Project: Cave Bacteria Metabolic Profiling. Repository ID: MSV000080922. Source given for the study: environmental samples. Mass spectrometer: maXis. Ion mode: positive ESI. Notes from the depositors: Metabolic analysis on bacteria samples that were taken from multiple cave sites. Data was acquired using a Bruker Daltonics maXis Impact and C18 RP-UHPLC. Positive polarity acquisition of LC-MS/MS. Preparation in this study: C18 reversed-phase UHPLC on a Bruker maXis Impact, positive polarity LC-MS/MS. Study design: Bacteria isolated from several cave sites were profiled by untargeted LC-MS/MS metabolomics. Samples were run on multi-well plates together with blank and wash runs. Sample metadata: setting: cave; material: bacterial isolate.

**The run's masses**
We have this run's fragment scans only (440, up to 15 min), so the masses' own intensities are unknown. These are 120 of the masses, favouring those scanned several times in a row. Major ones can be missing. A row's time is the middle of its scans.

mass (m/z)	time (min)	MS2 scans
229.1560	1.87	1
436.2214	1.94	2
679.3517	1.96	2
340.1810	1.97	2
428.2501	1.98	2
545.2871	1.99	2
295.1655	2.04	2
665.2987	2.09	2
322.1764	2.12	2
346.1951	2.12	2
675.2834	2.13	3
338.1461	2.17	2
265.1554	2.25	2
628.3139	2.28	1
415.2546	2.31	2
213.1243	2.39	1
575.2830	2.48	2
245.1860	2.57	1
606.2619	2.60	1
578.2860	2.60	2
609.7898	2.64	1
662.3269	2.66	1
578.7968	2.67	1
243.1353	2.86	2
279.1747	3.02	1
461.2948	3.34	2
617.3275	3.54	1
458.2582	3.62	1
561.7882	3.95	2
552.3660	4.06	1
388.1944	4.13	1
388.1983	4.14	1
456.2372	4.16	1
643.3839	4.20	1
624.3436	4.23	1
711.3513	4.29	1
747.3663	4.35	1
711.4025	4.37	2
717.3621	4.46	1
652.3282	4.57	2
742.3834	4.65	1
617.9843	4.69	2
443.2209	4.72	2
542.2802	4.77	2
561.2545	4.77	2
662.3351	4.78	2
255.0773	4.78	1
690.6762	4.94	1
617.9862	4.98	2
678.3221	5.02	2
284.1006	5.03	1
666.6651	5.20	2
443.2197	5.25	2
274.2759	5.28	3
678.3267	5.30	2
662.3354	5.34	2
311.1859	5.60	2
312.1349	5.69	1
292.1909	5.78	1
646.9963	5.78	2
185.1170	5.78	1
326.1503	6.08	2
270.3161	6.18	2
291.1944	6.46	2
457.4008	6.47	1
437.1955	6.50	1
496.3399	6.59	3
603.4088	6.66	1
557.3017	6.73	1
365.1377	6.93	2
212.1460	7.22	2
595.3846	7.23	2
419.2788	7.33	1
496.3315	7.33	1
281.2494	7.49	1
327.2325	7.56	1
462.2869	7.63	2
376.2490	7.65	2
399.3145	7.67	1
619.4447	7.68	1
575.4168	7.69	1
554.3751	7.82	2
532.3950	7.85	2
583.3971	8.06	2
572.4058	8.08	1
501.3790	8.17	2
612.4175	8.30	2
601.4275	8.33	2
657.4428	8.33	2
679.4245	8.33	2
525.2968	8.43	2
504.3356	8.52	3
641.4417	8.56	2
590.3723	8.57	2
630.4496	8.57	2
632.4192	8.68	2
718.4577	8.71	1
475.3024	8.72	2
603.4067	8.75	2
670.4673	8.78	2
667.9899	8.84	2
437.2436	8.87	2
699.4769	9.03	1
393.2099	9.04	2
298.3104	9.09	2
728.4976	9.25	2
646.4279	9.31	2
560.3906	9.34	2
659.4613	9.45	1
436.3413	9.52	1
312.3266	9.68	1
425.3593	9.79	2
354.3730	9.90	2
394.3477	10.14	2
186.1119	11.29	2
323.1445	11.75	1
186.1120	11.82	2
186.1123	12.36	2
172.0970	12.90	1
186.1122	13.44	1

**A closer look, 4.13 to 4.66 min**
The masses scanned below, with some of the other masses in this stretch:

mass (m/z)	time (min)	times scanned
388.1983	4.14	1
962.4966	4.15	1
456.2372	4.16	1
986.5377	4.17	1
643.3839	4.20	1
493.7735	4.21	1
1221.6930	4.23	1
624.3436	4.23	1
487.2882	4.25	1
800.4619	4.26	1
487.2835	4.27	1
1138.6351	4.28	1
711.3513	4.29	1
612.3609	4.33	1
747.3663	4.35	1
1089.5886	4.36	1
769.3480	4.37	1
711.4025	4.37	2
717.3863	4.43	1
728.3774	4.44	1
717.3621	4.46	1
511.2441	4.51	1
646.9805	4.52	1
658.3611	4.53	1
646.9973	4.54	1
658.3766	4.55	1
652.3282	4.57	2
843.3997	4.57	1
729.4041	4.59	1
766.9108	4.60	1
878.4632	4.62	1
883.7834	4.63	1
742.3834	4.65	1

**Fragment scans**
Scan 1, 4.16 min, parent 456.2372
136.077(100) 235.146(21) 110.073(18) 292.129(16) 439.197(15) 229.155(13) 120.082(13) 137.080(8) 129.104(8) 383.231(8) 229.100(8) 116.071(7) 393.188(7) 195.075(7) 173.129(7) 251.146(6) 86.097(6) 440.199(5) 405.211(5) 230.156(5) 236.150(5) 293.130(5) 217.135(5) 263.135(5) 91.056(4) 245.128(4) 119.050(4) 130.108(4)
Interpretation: Fragments with one fitting formula: 116.071 C5H10NO2+, 86.097 C5H12N+.

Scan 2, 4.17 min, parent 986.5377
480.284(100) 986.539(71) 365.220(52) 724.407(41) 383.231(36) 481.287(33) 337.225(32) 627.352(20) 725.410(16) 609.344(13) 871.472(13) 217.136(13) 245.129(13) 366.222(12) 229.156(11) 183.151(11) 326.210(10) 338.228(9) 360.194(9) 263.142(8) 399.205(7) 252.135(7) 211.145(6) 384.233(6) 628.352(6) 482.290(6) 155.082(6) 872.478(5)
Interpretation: [M+H]+ of C51H71N9O11; a weak lead is CCC(C)C(NC(=O)C1CCCN1C(=O)CNC(=O)C1CCCN1C(=O)C(Cc1ccccc1)NC(=O)C1CCCN1C(=O)C(Cc1ccc(O)cc1)NC(=O)C(N)C(C)C)C(=O)N1CCCC1C(=O)O or something close to it. Likely class: Carboxylic acids and derivatives.
Annotated peaks: m/z 986.539 C51H72N9O11+ precursor; m/z 252.135 C12H18N3O3+; m/z 229.156 C11H21N2O3+; m/z 217.136 C13H17N2O+; m/z 211.145 C11H19N2O2+; m/z 183.151 C10H19N2O+; m/z 155.082 C7H11N2O2+

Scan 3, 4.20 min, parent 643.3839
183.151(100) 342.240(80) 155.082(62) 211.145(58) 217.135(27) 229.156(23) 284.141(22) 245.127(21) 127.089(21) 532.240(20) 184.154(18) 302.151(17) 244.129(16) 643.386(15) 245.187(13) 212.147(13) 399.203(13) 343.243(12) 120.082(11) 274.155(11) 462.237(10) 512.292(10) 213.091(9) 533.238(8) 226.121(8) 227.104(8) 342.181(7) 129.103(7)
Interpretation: [M+H]+ of C33H50N6O7; a weak lead is CCC(C)C(NC(=O)C1CCCN1C(=O)C(Cc1ccccc1)NC(=O)C1CCCN1C(=O)CN)C(=O)NC(CC(C)C)C(=O)O or something close to it.
Ranked candidates for C33H50N6O7 [M+H]+: CCC(C)C(NC(=O)C1CCCN1C(=O)C(Cc1ccccc1)NC(=O)C1CCCN1C(=O)CN)C(=O)NC(CC(C)C)C(=O)O, p=10%; CCC(C)C(NC(=O)C(NC(=O)C1CCCN1C(=O)C(Cc1ccccc1)NC(=O)C1CCCN1C(=O)CN)C(C)CC)C(=O)O, p=8%; none of these, p=82%
Annotated peaks: m/z 643.386 C33H51N6O7+ precursor; m/z 462.237 C22H32N5O6+ (C11H19NO lost); m/z 274.155 C15H20N3O2+; m/z 245.187 C12H25N2O3+; m/z 244.129 C10H18N3O4+; m/z 217.135 C13H17N2O+; m/z 211.145 C11H19N2O2+; m/z 183.151 C10H19N2O+; m/z 155.082 C7H11N2O2+; m/z 129.103 C6H13N2O+; m/z 127.089 C6H11N2O+; m/z 120.082 C8H10N+

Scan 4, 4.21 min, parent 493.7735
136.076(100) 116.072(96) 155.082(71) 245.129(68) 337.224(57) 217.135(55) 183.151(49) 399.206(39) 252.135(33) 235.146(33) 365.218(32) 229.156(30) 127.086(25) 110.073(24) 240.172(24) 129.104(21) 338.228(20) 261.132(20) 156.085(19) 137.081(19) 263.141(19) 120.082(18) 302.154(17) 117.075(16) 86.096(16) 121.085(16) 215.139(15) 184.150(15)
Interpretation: Fragments with one fitting formula: 121.085 C5H13O3+, 116.072 C5H10NO2+, 86.096 C5H12N+. Commonly read as 86.096 (leucine or isoleucine immonium), though other structures fit.

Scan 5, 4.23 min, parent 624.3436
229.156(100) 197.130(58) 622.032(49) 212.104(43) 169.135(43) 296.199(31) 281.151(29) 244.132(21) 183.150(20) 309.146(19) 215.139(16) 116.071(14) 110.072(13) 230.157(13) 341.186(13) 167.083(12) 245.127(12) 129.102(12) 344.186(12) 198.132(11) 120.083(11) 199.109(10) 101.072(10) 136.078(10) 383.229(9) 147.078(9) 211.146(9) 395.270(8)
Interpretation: Fragments with one fitting formula: 116.071 C5H10NO2+, 101.072 C4H9N2O+.

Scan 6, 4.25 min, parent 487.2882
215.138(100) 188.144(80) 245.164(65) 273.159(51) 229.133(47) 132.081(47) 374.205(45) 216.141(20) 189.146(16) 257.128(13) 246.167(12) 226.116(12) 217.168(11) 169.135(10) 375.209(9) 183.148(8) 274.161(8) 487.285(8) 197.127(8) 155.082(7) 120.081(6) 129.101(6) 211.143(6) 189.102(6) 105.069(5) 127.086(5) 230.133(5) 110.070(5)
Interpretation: Likely formula C26H38N4O5 ([M+H]+, ion C26H39N4O5+).
Annotated peaks: m/z 374.205 C20H28N3O4+ (C6H11NO lost); m/z 257.128 C15H17N2O2+; m/z 245.164 C15H21N2O+; m/z 229.133 C14H17N2O+; m/z 215.138 C10H19N2O3+; m/z 211.143 C11H19N2O2+; m/z 189.102 C11H13N2O+; m/z 188.144 C13H18N+; m/z 183.148 C10H19N2O+; m/z 169.135 C9H17N2O+; m/z 155.082 C7H11N2O2+; m/z 132.081 C9H10N+; m/z 129.101 C6H13N2O+; m/z 127.086 C6H11N2O+; m/z 120.081 C8H10N+; m/z 110.070 C5H8N3+; m/z 105.069 C8H9+

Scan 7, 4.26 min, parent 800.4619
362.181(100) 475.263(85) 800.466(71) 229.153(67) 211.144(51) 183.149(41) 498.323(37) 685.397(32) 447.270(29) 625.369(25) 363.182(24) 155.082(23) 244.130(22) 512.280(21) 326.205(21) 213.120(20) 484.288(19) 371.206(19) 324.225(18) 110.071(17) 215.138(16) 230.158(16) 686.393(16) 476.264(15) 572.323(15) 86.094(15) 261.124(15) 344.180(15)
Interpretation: Tentative composition C39H62N9O9+.
Annotated peaks: m/z 800.466 C39H62N9O9+ precursor; m/z 211.144 C11H19N2O2+; m/z 183.149 C10H19N2O+; m/z 155.082 C7H11N2O2+; m/z 110.071 C5H8N3+

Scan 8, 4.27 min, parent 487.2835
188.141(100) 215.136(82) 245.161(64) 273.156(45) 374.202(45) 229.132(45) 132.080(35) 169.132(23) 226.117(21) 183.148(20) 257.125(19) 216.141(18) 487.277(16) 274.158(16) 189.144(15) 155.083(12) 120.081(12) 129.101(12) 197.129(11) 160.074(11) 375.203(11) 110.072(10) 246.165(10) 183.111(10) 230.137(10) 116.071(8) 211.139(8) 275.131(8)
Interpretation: Fragments with one fitting formula: 116.071 C5H10NO2+.

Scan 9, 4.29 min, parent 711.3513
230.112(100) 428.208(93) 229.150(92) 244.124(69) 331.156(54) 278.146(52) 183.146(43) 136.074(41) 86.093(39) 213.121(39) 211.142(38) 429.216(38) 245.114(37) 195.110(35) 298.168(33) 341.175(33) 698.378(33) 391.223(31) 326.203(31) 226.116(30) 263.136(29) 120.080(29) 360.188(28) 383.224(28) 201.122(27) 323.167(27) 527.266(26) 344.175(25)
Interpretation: Not annotated.

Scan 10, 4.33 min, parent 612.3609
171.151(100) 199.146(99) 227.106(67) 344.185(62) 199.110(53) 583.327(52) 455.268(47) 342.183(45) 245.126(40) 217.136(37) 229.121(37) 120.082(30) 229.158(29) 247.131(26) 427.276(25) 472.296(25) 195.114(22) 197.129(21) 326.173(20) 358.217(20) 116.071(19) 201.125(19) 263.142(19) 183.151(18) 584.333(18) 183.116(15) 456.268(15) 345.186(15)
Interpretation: Fragments with one fitting formula: 171.151 C9H19N2O+, 116.071 C5H10NO2+.

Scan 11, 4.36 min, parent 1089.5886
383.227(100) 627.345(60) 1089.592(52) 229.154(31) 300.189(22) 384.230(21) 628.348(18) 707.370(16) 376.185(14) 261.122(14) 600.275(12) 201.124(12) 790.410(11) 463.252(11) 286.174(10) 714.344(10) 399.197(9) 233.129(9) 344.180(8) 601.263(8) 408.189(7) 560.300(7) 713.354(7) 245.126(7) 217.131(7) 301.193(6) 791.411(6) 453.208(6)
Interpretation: Likely formula C55H80N10O13 ([M+H]+, ion C55H81N10O13+).
Annotated peaks: m/z 1089.592 C55H81N10O13+ precursor; m/z 233.129 C13H17N2O2+; m/z 217.131 C8H17N4O3+; m/z 201.124 C9H17N2O3+

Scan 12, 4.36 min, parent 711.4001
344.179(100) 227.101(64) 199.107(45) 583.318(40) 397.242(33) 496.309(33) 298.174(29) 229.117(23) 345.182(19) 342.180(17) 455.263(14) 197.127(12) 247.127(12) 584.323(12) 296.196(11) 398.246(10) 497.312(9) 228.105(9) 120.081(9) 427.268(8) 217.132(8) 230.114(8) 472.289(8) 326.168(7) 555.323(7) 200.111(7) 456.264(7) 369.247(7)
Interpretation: No annotation.

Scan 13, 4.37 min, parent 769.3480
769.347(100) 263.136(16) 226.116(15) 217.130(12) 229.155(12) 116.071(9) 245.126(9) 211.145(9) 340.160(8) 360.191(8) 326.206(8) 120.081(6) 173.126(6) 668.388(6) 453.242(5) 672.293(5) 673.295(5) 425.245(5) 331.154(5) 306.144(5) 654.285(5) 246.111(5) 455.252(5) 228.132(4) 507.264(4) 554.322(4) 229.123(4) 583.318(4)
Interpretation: Likely formula C39H50N6O9 ([M+Na]+, ion C39H50N6NaO9+). This ion alone may not settle the call.
Annotated peaks: m/z 769.347 C39H50N6NaO9+ precursor; m/z 120.081 C8H10N+; m/z 116.071 C5H10NO2+

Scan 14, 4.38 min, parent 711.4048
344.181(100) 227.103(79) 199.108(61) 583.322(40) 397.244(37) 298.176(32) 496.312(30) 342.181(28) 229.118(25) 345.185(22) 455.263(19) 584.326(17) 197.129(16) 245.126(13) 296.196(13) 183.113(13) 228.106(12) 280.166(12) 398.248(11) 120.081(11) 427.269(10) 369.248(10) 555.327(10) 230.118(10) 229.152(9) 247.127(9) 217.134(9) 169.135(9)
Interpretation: Fragments with one fitting formula: 169.135 C9H17N2O+.

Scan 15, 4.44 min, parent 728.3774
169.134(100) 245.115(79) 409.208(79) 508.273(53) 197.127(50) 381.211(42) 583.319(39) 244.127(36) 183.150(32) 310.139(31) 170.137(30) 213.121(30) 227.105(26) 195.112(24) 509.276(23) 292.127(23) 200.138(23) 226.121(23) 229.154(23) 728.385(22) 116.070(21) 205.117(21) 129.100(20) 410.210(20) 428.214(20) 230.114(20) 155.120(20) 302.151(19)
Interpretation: Fragments with one fitting formula: 116.070 C5H10NO2+.

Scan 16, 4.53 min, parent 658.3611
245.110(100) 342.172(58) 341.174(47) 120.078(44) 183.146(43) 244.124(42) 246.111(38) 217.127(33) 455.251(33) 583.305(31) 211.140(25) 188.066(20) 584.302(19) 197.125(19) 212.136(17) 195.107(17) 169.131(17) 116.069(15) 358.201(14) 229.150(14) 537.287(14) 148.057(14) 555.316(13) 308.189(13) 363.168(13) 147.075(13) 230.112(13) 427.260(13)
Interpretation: Fragments with one fitting formula: 147.075 C5H11N2O3+, 116.069 C5H10NO2+.

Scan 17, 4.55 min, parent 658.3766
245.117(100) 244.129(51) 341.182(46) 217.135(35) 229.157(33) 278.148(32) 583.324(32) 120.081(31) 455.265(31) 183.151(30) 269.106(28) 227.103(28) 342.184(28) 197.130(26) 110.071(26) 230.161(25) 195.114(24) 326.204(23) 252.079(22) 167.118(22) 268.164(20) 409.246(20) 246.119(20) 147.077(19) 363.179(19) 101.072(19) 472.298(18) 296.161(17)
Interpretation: Fragments with one fitting formula: 101.072 C4H9N2O+.

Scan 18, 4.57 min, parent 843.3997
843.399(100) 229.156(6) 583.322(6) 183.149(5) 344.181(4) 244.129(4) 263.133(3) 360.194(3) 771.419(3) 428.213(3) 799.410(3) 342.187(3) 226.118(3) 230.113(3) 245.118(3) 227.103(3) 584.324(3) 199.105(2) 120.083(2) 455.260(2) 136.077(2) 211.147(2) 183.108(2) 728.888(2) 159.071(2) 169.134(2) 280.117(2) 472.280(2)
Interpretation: Tentative composition C41H56N8NaO10+. This ion alone may not settle the call.
Annotated peaks: m/z 843.399 C41H56N8NaO10+ precursor; m/z 799.410 C40H56N8NaO8+ (CO2 lost); m/z 169.134 C9H17N2O+; m/z 136.077 C8H10NO+

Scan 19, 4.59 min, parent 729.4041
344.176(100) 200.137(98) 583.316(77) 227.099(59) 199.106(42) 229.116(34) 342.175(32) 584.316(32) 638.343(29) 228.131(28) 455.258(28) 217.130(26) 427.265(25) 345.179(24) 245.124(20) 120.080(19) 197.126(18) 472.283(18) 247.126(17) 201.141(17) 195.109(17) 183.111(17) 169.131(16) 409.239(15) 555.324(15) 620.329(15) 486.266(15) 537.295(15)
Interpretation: Mass differences fit C3H9NO2 to 638.343.

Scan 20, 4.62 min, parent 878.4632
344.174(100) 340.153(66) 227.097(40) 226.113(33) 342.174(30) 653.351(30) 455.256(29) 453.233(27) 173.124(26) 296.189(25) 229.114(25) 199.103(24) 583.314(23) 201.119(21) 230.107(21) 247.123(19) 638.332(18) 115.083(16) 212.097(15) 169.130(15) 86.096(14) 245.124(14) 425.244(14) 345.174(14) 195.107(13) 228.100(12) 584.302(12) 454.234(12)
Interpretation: Fragments with one fitting formula: 86.096 C5H12N+.

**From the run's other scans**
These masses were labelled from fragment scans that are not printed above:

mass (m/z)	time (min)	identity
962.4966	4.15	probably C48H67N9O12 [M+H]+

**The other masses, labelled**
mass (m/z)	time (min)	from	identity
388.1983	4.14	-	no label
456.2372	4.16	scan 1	no label
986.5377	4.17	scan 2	tentatively CCC(C)C(NC(=O)C1CCCN1C(=O)CNC(=O)C1CCCN1C(=O)C(Cc1ccccc1)NC(=O)C1CCCN1C(=O)C(Cc1ccc(O)cc1)NC(=O)C(N)C(C)C)C(=O)N1CCCC1C(=O)O or an isomer, C51H71N9O11 [M+H]+
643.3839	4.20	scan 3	tentatively CCC(C)C(NC(=O)C1CCCN1C(=O)C(Cc1ccccc1)NC(=O)C1CCCN1C(=O)CN)C(=O)NC(CC(C)C)C(=O)O or an isomer, C33H50N6O7 [M+H]+
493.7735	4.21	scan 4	no label
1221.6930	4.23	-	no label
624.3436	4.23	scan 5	no label
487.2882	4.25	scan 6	probably C26H38N4O5 [M+H]+
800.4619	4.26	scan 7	tentatively C39H62N9O9+
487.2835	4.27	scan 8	no label
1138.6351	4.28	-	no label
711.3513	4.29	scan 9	no label
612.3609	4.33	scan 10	no label
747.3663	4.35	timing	probably [M+H]+ of the molecule that gives 769.3480 (C39H50N6O9)
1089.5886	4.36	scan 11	probably C55H80N10O13 [M+H]+
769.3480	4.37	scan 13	probably C39H50N6O9 [M+Na]+
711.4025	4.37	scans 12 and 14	no label
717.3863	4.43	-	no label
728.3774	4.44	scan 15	no label
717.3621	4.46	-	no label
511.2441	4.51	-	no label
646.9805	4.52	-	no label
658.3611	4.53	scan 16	no label
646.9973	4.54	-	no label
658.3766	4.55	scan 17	no label
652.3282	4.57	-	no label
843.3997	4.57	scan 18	tentatively C41H56N8NaO10+
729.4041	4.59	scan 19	no label
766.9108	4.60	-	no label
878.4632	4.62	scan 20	no label
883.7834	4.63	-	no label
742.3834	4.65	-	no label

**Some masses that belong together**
- At 4.37 min, 2 masses probably come from one molecule, C39H50N6O9: 769.3480 [M+Na]+ and 747.3663 [M+H]+.